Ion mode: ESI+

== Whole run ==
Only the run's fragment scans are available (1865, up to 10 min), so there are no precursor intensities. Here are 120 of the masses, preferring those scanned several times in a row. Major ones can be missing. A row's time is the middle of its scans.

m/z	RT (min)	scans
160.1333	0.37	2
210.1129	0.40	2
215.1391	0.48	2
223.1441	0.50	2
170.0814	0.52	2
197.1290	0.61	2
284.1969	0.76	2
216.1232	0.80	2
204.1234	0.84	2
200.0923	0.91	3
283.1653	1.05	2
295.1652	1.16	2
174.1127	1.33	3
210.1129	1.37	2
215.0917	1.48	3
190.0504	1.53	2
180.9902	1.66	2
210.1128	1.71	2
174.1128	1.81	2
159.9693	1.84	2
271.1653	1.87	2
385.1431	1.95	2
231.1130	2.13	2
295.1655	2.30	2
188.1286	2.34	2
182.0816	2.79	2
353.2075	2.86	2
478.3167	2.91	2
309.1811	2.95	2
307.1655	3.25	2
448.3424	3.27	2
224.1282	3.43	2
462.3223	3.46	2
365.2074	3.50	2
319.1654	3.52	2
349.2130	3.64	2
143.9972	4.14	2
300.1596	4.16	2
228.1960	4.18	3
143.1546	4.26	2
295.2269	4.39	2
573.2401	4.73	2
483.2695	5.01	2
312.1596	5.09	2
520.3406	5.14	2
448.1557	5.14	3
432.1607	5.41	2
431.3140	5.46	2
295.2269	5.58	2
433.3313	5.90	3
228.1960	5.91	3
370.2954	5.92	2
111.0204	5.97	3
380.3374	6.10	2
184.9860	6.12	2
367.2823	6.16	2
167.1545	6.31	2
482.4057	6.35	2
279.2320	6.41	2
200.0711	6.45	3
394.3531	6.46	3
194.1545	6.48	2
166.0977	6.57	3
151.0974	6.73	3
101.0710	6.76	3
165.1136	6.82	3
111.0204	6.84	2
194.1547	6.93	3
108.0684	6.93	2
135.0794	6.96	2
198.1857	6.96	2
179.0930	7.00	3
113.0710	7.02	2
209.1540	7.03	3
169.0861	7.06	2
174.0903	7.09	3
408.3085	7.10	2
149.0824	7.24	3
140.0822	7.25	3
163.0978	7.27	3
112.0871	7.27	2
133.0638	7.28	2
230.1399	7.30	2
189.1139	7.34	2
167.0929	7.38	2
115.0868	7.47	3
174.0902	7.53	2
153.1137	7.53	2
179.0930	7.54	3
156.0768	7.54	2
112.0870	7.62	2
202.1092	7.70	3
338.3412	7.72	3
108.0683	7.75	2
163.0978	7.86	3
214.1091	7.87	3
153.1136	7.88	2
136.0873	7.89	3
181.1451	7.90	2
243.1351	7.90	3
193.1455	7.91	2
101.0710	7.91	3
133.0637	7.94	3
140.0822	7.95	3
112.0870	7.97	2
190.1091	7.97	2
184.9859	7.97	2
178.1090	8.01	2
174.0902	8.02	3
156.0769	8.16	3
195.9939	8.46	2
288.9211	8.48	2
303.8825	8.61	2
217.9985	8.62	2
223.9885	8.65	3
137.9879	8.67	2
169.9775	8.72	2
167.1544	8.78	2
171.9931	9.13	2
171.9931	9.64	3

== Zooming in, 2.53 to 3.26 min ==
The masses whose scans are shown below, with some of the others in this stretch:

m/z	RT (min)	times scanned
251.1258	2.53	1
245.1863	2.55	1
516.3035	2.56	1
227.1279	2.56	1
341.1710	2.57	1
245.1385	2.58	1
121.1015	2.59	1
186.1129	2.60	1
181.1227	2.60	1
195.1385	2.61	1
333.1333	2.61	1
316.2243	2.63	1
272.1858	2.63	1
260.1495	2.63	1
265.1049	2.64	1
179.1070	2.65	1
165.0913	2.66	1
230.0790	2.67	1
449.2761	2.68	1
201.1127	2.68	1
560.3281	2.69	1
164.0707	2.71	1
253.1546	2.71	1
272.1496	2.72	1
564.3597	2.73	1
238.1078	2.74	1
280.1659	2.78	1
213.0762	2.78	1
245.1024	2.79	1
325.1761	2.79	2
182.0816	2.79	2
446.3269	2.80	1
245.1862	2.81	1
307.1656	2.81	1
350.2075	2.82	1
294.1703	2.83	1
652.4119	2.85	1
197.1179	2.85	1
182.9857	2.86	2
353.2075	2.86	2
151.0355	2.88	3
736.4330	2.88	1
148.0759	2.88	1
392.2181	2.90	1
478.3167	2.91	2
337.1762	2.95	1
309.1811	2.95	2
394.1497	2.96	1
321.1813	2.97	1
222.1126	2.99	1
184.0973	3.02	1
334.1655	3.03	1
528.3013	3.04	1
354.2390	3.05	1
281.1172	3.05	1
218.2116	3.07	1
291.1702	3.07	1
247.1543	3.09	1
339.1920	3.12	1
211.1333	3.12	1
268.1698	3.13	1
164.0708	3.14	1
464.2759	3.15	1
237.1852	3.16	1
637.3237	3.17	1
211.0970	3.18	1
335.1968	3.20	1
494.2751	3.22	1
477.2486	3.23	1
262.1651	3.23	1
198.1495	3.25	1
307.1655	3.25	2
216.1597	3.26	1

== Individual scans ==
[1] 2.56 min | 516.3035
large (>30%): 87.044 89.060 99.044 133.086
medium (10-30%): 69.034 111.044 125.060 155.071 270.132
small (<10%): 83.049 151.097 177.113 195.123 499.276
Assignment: Best ion formula, uncertain: C22H46NO12+. (p = 0.69).
Peak formulas, by exact mass:
  499.276 C22H43O12+ loss of NH3
  195.123 C8H19O5+
  177.113 C8H17O4+
  155.071 C8H11O3+
  151.097 C6H15O4+
  133.086 C6H13O3+
  125.060 C7H9O2+
  111.044 C6H7O2+
  99.044 C5H7O2+
  89.060 C4H9O2+
  87.044 C4H7O2+
  83.049 C5H7O+
  69.034 C4H5O+
Structure candidates for C22H42O12 [M+NH4]+, most likely first:
  OCCOCCOCCOCCOC1COC2C(OCCOCCOCCOCCO)COC12, p=0.28
  O=C(CCCCC(=O)OCCOCCOCCOCCO)OCCOCCOCCOCCO, p=0.06
  OCCOCCOCCOCCOCCOC1COC2C(OCCOCCOCCO)COC12 (in silico), p=0.03
  other, p=0.63

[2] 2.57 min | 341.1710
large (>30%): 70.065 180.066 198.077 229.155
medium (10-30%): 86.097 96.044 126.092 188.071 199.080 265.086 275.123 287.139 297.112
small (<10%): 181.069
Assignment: Composition C16H25N2O6+; not identified further. A better scan would help confirm this. (p = 0.91).
Peak formulas, by exact mass:
  287.139 C16H19N2O3+ loss of 3 H2O
  229.155 C11H21N2O3+
  198.077 C9H12NO4+
  180.066 C9H10NO3+
  126.092 C7H12NO+
  96.044 C5H6NO+
  86.097 C5H12N+
  70.065 C4H8N+

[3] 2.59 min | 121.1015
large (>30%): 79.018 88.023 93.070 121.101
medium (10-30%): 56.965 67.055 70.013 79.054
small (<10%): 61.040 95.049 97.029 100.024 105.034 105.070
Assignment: Composition C9H13+; not identified further. A better scan would help confirm this. Some main peaks are unassigned, so the spectrum may be mixed.

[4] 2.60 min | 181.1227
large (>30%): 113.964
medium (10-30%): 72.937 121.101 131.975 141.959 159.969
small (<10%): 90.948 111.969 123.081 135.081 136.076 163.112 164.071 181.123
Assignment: Best ion formula, uncertain: C11H17O2+. A better scan would help confirm this. Some main peaks are unassigned, so the spectrum may be mixed.

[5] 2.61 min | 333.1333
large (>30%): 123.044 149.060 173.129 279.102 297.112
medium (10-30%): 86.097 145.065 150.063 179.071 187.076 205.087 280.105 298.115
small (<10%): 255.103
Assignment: Mass differences fit 2 H2O to 297.112, 3 H2O to 279.102, C6H10O4 to 187.076. Small ions: 173.129 C8H17N2O2+, 123.044 C7H7O2+, 86.097 C5H12N+. Often a marker: 86.097 (leucine or isoleucine immonium); isomers are possible.

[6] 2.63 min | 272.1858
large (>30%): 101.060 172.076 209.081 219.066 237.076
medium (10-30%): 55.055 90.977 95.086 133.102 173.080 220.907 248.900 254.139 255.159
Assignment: Best ion formula, uncertain: C14H26NO4+.

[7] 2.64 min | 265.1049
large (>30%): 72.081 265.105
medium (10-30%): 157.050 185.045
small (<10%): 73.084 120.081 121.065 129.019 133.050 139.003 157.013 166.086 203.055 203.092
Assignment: Small ions: 157.050 C7H9O4+, 157.013 C6H5O5+, 133.050 C5H9O4+, 129.019 C5H5O4+, 120.081 C8H10N+, 72.081 C4H10N+.

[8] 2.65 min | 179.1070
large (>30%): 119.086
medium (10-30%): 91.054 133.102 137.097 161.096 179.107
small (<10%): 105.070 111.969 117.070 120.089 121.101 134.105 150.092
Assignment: Ion C11H15O2+, likely [M+H]+ of C11H14O2; structure open. (p = 0.78).
Peak formulas, by exact mass:
  179.107 C11H15O2+ precursor
  161.096 C11H13O+ loss of H2O
  137.097 C9H13O+ loss of C2H2O
  133.102 C10H13+ loss of CH2O2
  121.101 C9H13+ loss of C2H2O2
  119.086 C9H11+ loss of C2H4O2
  117.070 C9H9+ loss of C2H6O2
  105.070 C8H9+ loss of C3H6O2
  91.054 C7H7+ loss of C4H8O2

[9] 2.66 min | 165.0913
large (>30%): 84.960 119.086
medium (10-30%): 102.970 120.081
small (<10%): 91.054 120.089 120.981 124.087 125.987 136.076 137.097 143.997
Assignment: Mass differences fit CH2O2 to 119.086. Small ions: 137.097 C9H13O+, 120.081 C8H10N+, 119.086 C9H11+, 91.054 C7H7+. Often a marker: 120.081 (phenylalanine immonium); isomers are possible.

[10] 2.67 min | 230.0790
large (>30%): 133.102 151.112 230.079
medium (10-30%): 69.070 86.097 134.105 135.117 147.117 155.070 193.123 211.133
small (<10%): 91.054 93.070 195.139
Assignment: Composition C11H13NNaO3+; not identified further. This ion alone may not settle the call.

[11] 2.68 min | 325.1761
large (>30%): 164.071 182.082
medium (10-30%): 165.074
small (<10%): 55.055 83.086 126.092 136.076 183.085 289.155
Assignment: Ion C16H25N2O5+, likely [M+H]+ of C16H24N2O5; structure open. A better scan would help confirm this. (p = 0.70).
Peak formulas, by exact mass:
  182.082 C9H12NO3+
  164.071 C9H10NO2+
  136.076 C8H10NO+
  126.092 C7H12NO+
  83.086 C6H11+

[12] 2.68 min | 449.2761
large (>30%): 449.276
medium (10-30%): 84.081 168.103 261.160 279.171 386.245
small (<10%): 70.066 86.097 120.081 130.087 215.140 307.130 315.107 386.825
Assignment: Best ion formula, uncertain: C23H37N4O5+. (p = 0.70).
Peak formulas, by exact mass:
  449.276 C23H37N4O5+ precursor
  386.245 C22H32N3O3+ loss of CH5NO2
  307.130 C15H19N2O5+
  279.171 C15H23N2O3+
  261.160 C15H21N2O2+
  215.140 C10H19N2O3+
  168.103 C9H14NO2+
  130.087 C6H12NO2+
  120.081 C8H10N+
  86.097 C5H12N+
  84.081 C5H10N+
  70.066 C4H8N+
Structure candidates for C23H36N4O5 [M+H]+, most likely first:
  CC(=O)NC(CC(C)C)C(=O)NC(Cc1ccccc1)C(=O)NC(CCCCN)C(=O)O (in silico), p=0.04
  CC(=O)NC(Cc1ccccc1)C(=O)NC(CC(C)C)C(=O)NC(CCCCN)C(=O)O (in silico), p=0.03
  CC(=O)NC(CC(C)C)C(=O)NC(CCCCN)C(=O)NC(Cc1ccccc1)C(=O)O (in silico), p=0.03
  other, p=0.90

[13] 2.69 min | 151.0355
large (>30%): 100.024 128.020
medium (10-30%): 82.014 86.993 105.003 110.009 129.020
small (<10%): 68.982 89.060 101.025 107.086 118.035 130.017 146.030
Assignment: Reads as magnesium adduct ion (MgC5H7N2O2+). (p = 0.79)

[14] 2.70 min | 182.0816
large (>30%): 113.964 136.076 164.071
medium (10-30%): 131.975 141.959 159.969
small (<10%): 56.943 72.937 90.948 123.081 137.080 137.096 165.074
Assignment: Best ion formula, uncertain: C9H12NO3+. Some main peaks are unassigned, so the spectrum may be mixed.

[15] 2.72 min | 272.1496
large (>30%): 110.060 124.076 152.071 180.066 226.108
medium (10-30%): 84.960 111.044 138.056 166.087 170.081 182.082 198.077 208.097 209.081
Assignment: Ion C13H22NO5+, likely [M+H]+ of C13H21NO5; structure open. (p = 0.91).
Peak formulas, by exact mass:
  226.108 C11H16NO4+ loss of C2H6O
  209.081 C11H13O4+
  208.097 C11H14NO3+
  198.077 C9H12NO4+ loss of C4H10O
  182.082 C9H12NO3+ loss of C4H10O2
  170.081 C8H12NO3+
  166.087 C9H12NO2+
  152.071 C8H10NO2+
  138.056 C7H8NO2+
  124.076 C7H10NO+
  111.044 C6H7O2+
  110.060 C6H8NO+

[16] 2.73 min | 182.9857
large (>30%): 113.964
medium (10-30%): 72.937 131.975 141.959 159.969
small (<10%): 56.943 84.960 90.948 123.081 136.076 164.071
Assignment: Likely inorganic or metal-containing ion. (p = 0.80)

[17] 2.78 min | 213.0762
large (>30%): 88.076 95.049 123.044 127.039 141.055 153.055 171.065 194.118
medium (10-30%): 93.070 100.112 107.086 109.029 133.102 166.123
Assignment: Mass differences fit C2H2O to 171.065, C2H4O2 to 153.055. Small ions: 171.065 C8H11O4+, 153.055 C8H9O3+, 141.055 C7H9O3+, 127.039 C6H7O3+, 123.044 C7H7O2+, 109.029 C6H5O2+, 107.086 C8H11+, 95.049 C6H7O+, 93.070 C7H9+.

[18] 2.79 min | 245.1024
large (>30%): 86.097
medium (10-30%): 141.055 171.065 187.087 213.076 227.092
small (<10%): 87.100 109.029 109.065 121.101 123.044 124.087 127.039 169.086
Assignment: Mass differences fit H2O to 227.092, CH4O to 213.076. Small ions: 171.065 C8H11O4+, 141.055 C7H9O3+, 127.039 C6H7O3+, 124.087 C6H10N3+, 123.044 C7H7O2+, 109.065 C7H9O+, 109.029 C6H5O2+, 86.097 C5H12N+. Often a marker: 86.097 (leucine or isoleucine immonium); isomers are possible.

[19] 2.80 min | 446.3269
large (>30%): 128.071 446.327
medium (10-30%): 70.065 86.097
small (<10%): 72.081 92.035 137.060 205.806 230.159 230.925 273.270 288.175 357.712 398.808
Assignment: Composition C27H44NO4+; not identified further. (p = 0.91).
Peak formulas, by exact mass:
  446.327 C27H44NO4+ precursor
  137.060 C8H9O2+
  128.071 C6H10NO2+
  92.035 C2H6NO3+
  86.097 C5H12N+
  72.081 C4H10N+
  70.065 C4H8N+

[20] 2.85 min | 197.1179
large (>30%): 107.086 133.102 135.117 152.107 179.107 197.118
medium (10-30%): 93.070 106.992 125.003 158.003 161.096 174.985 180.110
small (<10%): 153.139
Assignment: Composition C11H17O3+; not identified further. (p = 0.92).
Peak formulas, by exact mass:
  197.118 C11H17O3+ precursor
  179.107 C11H15O2+ loss of H2O
  161.096 C11H13O+ loss of 2 H2O
  135.117 C10H15+ loss of CH2O3
  133.102 C10H13+ loss of CH2O2 + H2O
  107.086 C8H11+ loss of C3H6O3
  93.070 C7H9+
Structure candidates for C11H16O3 [M+H]+, most likely first:
  Loliolide, CC1(C)CC(O)CC2(C)OC(=O)C=C12, p=0.19
  other, p=0.81

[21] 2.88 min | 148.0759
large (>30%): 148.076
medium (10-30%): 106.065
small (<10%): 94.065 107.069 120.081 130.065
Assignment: Ion C9H10NO+, likely [M+H]+ of C9H9NO; structure open. (p = 1.00).
Peak formulas, by exact mass:
  148.076 C9H10NO+ precursor
  130.065 C9H8N+ loss of H2O
  120.081 C8H10N+ loss of CO
  106.065 C7H8N+ loss of C2H2O
  94.065 C6H8N+ loss of C3H2O
Structure candidates for C9H9NO [M+H]+, most likely first:
  O=C1CCc2ccccc2N1, p=0.49
  other, p=0.51

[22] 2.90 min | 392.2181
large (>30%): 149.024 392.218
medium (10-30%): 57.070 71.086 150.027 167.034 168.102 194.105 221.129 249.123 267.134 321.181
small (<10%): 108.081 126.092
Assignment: Best ion formula, uncertain: C20H30N3O5+. (p = 0.54).
Peak formulas, by exact mass:
  392.218 C20H30N3O5+ precursor
  321.181 C17H25N2O4+ loss of C3H5NO
  267.134 C13H19N2O4+
  249.123 C13H17N2O3+
  221.129 C12H17N2O2+
  194.105 C10H14N2O2+•
  168.102 C9H14NO2+
  167.034 C8H7O4+
  149.024 C8H5O3+
  126.092 C7H12NO+
  108.081 C7H10N+
  71.086 C5H11+
  57.070 C4H9+

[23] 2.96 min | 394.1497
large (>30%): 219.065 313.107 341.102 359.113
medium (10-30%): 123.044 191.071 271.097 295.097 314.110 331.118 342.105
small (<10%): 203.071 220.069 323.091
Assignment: Ion C19H24NO8+, likely [M+NH4]+ of C19H20O8; structure open. (p = 0.97).
Peak formulas, by exact mass:
  359.113 C19H19O7+ loss of H2O + NH3
  341.102 C19H17O6+ loss of 2 H2O + NH3
  331.118 C18H19O6+ loss of CH5NO2
  323.091 C19H15O5+
  313.107 C18H17O5+
  295.097 C18H15O4+
  271.097 C16H15O4+
  219.065 C12H11O4+
  203.071 C12H11O3+
  191.071 C11H11O3+
  123.044 C7H7O2+

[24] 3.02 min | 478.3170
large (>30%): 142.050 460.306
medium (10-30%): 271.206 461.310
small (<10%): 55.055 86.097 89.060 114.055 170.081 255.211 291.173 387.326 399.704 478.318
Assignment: Composition C27H44NO6+; not identified further. (p = 1.00). Class: Steroids and steroid derivatives.
Peak formulas, by exact mass:
  478.318 C27H44NO6+ precursor
  460.306 C27H42NO5+ loss of H2O
  271.206 C19H27O+
  170.081 C8H12NO3+
  142.050 C6H8NO3+
  114.055 C5H8NO2+
  86.097 C5H12N+
  55.055 C4H7+

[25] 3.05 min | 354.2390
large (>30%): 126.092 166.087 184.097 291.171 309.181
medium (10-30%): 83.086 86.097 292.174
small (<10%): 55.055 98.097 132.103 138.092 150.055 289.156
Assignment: Composition C18H32N3O4+; not identified further. (p = 0.96).
Peak formulas, by exact mass:
  309.181 C16H25N2O4+ loss of C2H7N
  291.171 C16H23N2O3+
  184.097 C9H14NO3+
  166.087 C9H12NO2+
  150.055 C8H8NO2+
  138.092 C8H12NO+
  132.103 C6H14NO2+
  126.092 C7H12NO+
  98.097 C6H12N+
  86.097 C5H12N+
  83.086 C6H11+
  55.055 C4H7+

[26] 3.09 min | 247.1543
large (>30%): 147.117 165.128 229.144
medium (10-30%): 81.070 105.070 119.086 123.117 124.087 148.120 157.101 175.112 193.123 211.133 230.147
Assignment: Ion C12H23O5+, likely [M+H]+ of C12H22O5; structure open. (p = 0.98).
Peak formulas, by exact mass:
  229.144 C12H21O4+ loss of H2O
  211.133 C12H19O3+ loss of 2 H2O
  193.123 C12H17O2+ loss of 3 H2O
  175.112 C12H15O+
  165.128 C11H17O+
  157.101 C12H13+
  147.117 C11H15+
  123.117 C9H15+
  119.086 C9H11+
  105.070 C8H9+
  81.070 C6H9+

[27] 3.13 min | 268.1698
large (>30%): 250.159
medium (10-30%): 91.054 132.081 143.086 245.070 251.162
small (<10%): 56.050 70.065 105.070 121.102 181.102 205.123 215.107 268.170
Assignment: Azacyclonol, OC(c1ccccc1)(c1ccccc1)C1CCNCC1; C18H21NO, [M+H]+. No standard was run. (p = 0.95).
Peak formulas, by exact mass:
  268.170 C18H22NO+ precursor
  250.159 C18H20N+ loss of H2O
  181.102 C14H13+ loss of C4H9NO
  143.086 C11H11+
  132.081 C9H10N+
  105.070 C8H9+
  91.054 C7H7+
  70.065 C4H8N+
Structure candidates for C18H21NO [M+H]+, most likely first:
  Azacyclonol, OC(c1ccccc1)(c1ccccc1)C1CCNCC1, p=0.95
  other, p=0.05

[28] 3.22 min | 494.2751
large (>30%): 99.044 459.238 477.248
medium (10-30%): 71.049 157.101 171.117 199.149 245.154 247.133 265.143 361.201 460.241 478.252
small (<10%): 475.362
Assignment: Ion C26H40NO8+, likely [M+NH4]+ of C26H36O8; structure open. (p = 0.98).
Peak formulas, by exact mass:
  477.248 C26H37O8+ loss of NH3
  459.238 C26H35O7+ loss of H2O + NH3
  361.201 C21H29O5+
  265.143 C15H21O4+
  247.133 C15H19O3+
  245.154 C16H21O2+
  199.149 C15H19+
  171.117 C13H15+
  157.101 C12H13+
  99.044 C5H7O2+
  71.049 C4H7O+

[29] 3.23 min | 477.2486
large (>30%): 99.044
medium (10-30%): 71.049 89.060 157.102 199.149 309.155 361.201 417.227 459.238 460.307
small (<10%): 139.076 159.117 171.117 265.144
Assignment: Comes out with scan 28, and together they fit one molecule, C26H36O8, as [M+NH4]+ there and [M+H]+ here. The ion is then C26H37O8+.
Peak formulas, by exact mass:
  459.238 C26H35O7+ loss of H2O
  417.227 C24H33O6+ loss of C2H4O2
  361.201 C21H29O5+
  309.155 C13H25O8+
  265.144 C15H21O4+
  199.149 C15H19+
  171.117 C13H15+
  159.117 C12H15+
  157.102 C12H13+
  139.076 C8H11O2+
  99.044 C5H7O2+
  89.060 C4H9O2+
  71.049 C4H7O+

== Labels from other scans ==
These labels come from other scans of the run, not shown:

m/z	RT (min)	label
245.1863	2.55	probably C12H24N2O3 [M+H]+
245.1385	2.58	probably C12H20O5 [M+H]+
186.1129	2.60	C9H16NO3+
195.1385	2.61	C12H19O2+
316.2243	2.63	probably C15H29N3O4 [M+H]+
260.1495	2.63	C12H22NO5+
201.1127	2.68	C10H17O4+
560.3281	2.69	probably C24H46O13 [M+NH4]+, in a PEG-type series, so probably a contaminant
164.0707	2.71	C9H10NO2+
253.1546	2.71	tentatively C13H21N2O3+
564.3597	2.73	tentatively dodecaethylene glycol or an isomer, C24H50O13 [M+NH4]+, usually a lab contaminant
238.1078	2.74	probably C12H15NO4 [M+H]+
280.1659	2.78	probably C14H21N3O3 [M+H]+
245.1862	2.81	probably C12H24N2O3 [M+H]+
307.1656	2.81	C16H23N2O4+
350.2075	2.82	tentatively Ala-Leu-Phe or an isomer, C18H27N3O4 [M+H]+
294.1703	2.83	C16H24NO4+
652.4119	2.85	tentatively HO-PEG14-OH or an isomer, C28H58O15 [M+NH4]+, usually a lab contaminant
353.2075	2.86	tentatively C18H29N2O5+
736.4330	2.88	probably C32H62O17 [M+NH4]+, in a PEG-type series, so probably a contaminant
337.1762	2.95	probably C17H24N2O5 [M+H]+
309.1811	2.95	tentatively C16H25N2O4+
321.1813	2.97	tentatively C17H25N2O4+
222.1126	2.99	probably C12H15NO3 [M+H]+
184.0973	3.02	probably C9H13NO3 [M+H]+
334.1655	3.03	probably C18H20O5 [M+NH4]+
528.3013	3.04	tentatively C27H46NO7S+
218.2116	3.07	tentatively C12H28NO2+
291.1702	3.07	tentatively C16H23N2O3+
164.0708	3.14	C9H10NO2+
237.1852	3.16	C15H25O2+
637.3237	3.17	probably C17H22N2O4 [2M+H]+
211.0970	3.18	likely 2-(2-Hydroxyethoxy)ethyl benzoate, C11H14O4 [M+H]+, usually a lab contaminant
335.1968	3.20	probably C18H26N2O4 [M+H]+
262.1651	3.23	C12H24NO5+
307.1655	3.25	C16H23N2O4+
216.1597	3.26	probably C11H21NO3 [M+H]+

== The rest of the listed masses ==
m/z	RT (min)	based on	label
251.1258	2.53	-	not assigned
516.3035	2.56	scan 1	tentatively C22H46NO12+, in a PEG-type series, so probably a contaminant
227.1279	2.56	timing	probably [M+H-H2O]+ of the molecule that gives 245.1385 (C12H20O5)
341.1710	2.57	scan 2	probably C16H25N2O6+
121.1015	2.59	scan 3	probably C9H13+ (the spectrum may be mixed)
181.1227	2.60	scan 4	tentatively C11H17O2+ (the spectrum may be mixed)
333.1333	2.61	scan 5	not assigned
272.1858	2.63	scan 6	tentatively C14H26NO4+
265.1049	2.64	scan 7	not assigned
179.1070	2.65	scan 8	probably C11H14O2 [M+H]+
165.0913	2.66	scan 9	not assigned
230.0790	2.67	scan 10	probably C11H13NNaO3+
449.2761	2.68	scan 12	tentatively C23H37N4O5+
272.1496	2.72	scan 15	probably C13H21NO5 [M+H]+
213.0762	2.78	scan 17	not assigned
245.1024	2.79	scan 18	not assigned
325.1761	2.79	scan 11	probably C16H24N2O5 [M+H]+
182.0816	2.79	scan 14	tentatively C9H12NO3+ (the spectrum may be mixed)
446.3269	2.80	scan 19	C27H44NO4+
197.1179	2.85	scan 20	C11H17O3+
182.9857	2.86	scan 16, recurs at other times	probably an inorganic or metal-containing ion (perhaps background, or a peak's tail)
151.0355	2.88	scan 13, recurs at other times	probably a magnesium adduct ion (perhaps background, or a peak's tail)
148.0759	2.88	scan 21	probably C9H9NO [M+H]+
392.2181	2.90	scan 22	tentatively C20H30N3O5+
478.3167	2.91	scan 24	C27H44NO6+
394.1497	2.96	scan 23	probably C19H20O8 [M+NH4]+
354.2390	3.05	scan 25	C18H32N3O4+
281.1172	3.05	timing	probably [M+H-2H2O]+ of the molecule that gives 334.1655 (C18H20O5)
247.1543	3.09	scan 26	probably C12H22O5 [M+H]+
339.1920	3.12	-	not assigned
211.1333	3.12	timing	probably [M+H-2H2O]+ of the molecule that gives 247.1543 (C12H22O5)
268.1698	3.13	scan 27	Azacyclonol, C18H21NO [M+H]+
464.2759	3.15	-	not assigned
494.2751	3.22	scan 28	probably C26H36O8 [M+NH4]+
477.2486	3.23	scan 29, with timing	probably [M+H]+ of the molecule that gives 494.2751 (C26H36O8)
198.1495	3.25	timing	probably [M+H-H2O]+ of the molecule that gives 216.1597 (C11H21NO3)

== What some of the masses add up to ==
- At 2.58 min, 2 masses probably come from one molecule, C12H20O5: 245.1385 [M+H]+ and 227.1279 [M+H-H2O]+.
- At 3.03 min, 2 masses probably come from one molecule, C18H20O5: 334.1655 [M+NH4]+ and 281.1172 [M+H-2H2O]+.
- At 3.09 min, 2 masses probably come from one molecule, C12H22O5: 247.1543 [M+H]+ and 211.1333 [M+H-2H2O]+.
- At 3.22 min, 2 masses probably come from one molecule, C26H36O8: 494.2751 [M+NH4]+ and 477.2486 [M+H]+.
- At 3.26 min, 2 masses probably come from one molecule, C11H21NO3: 216.1597 [M+H]+ and 198.1495 [M+H-H2O]+.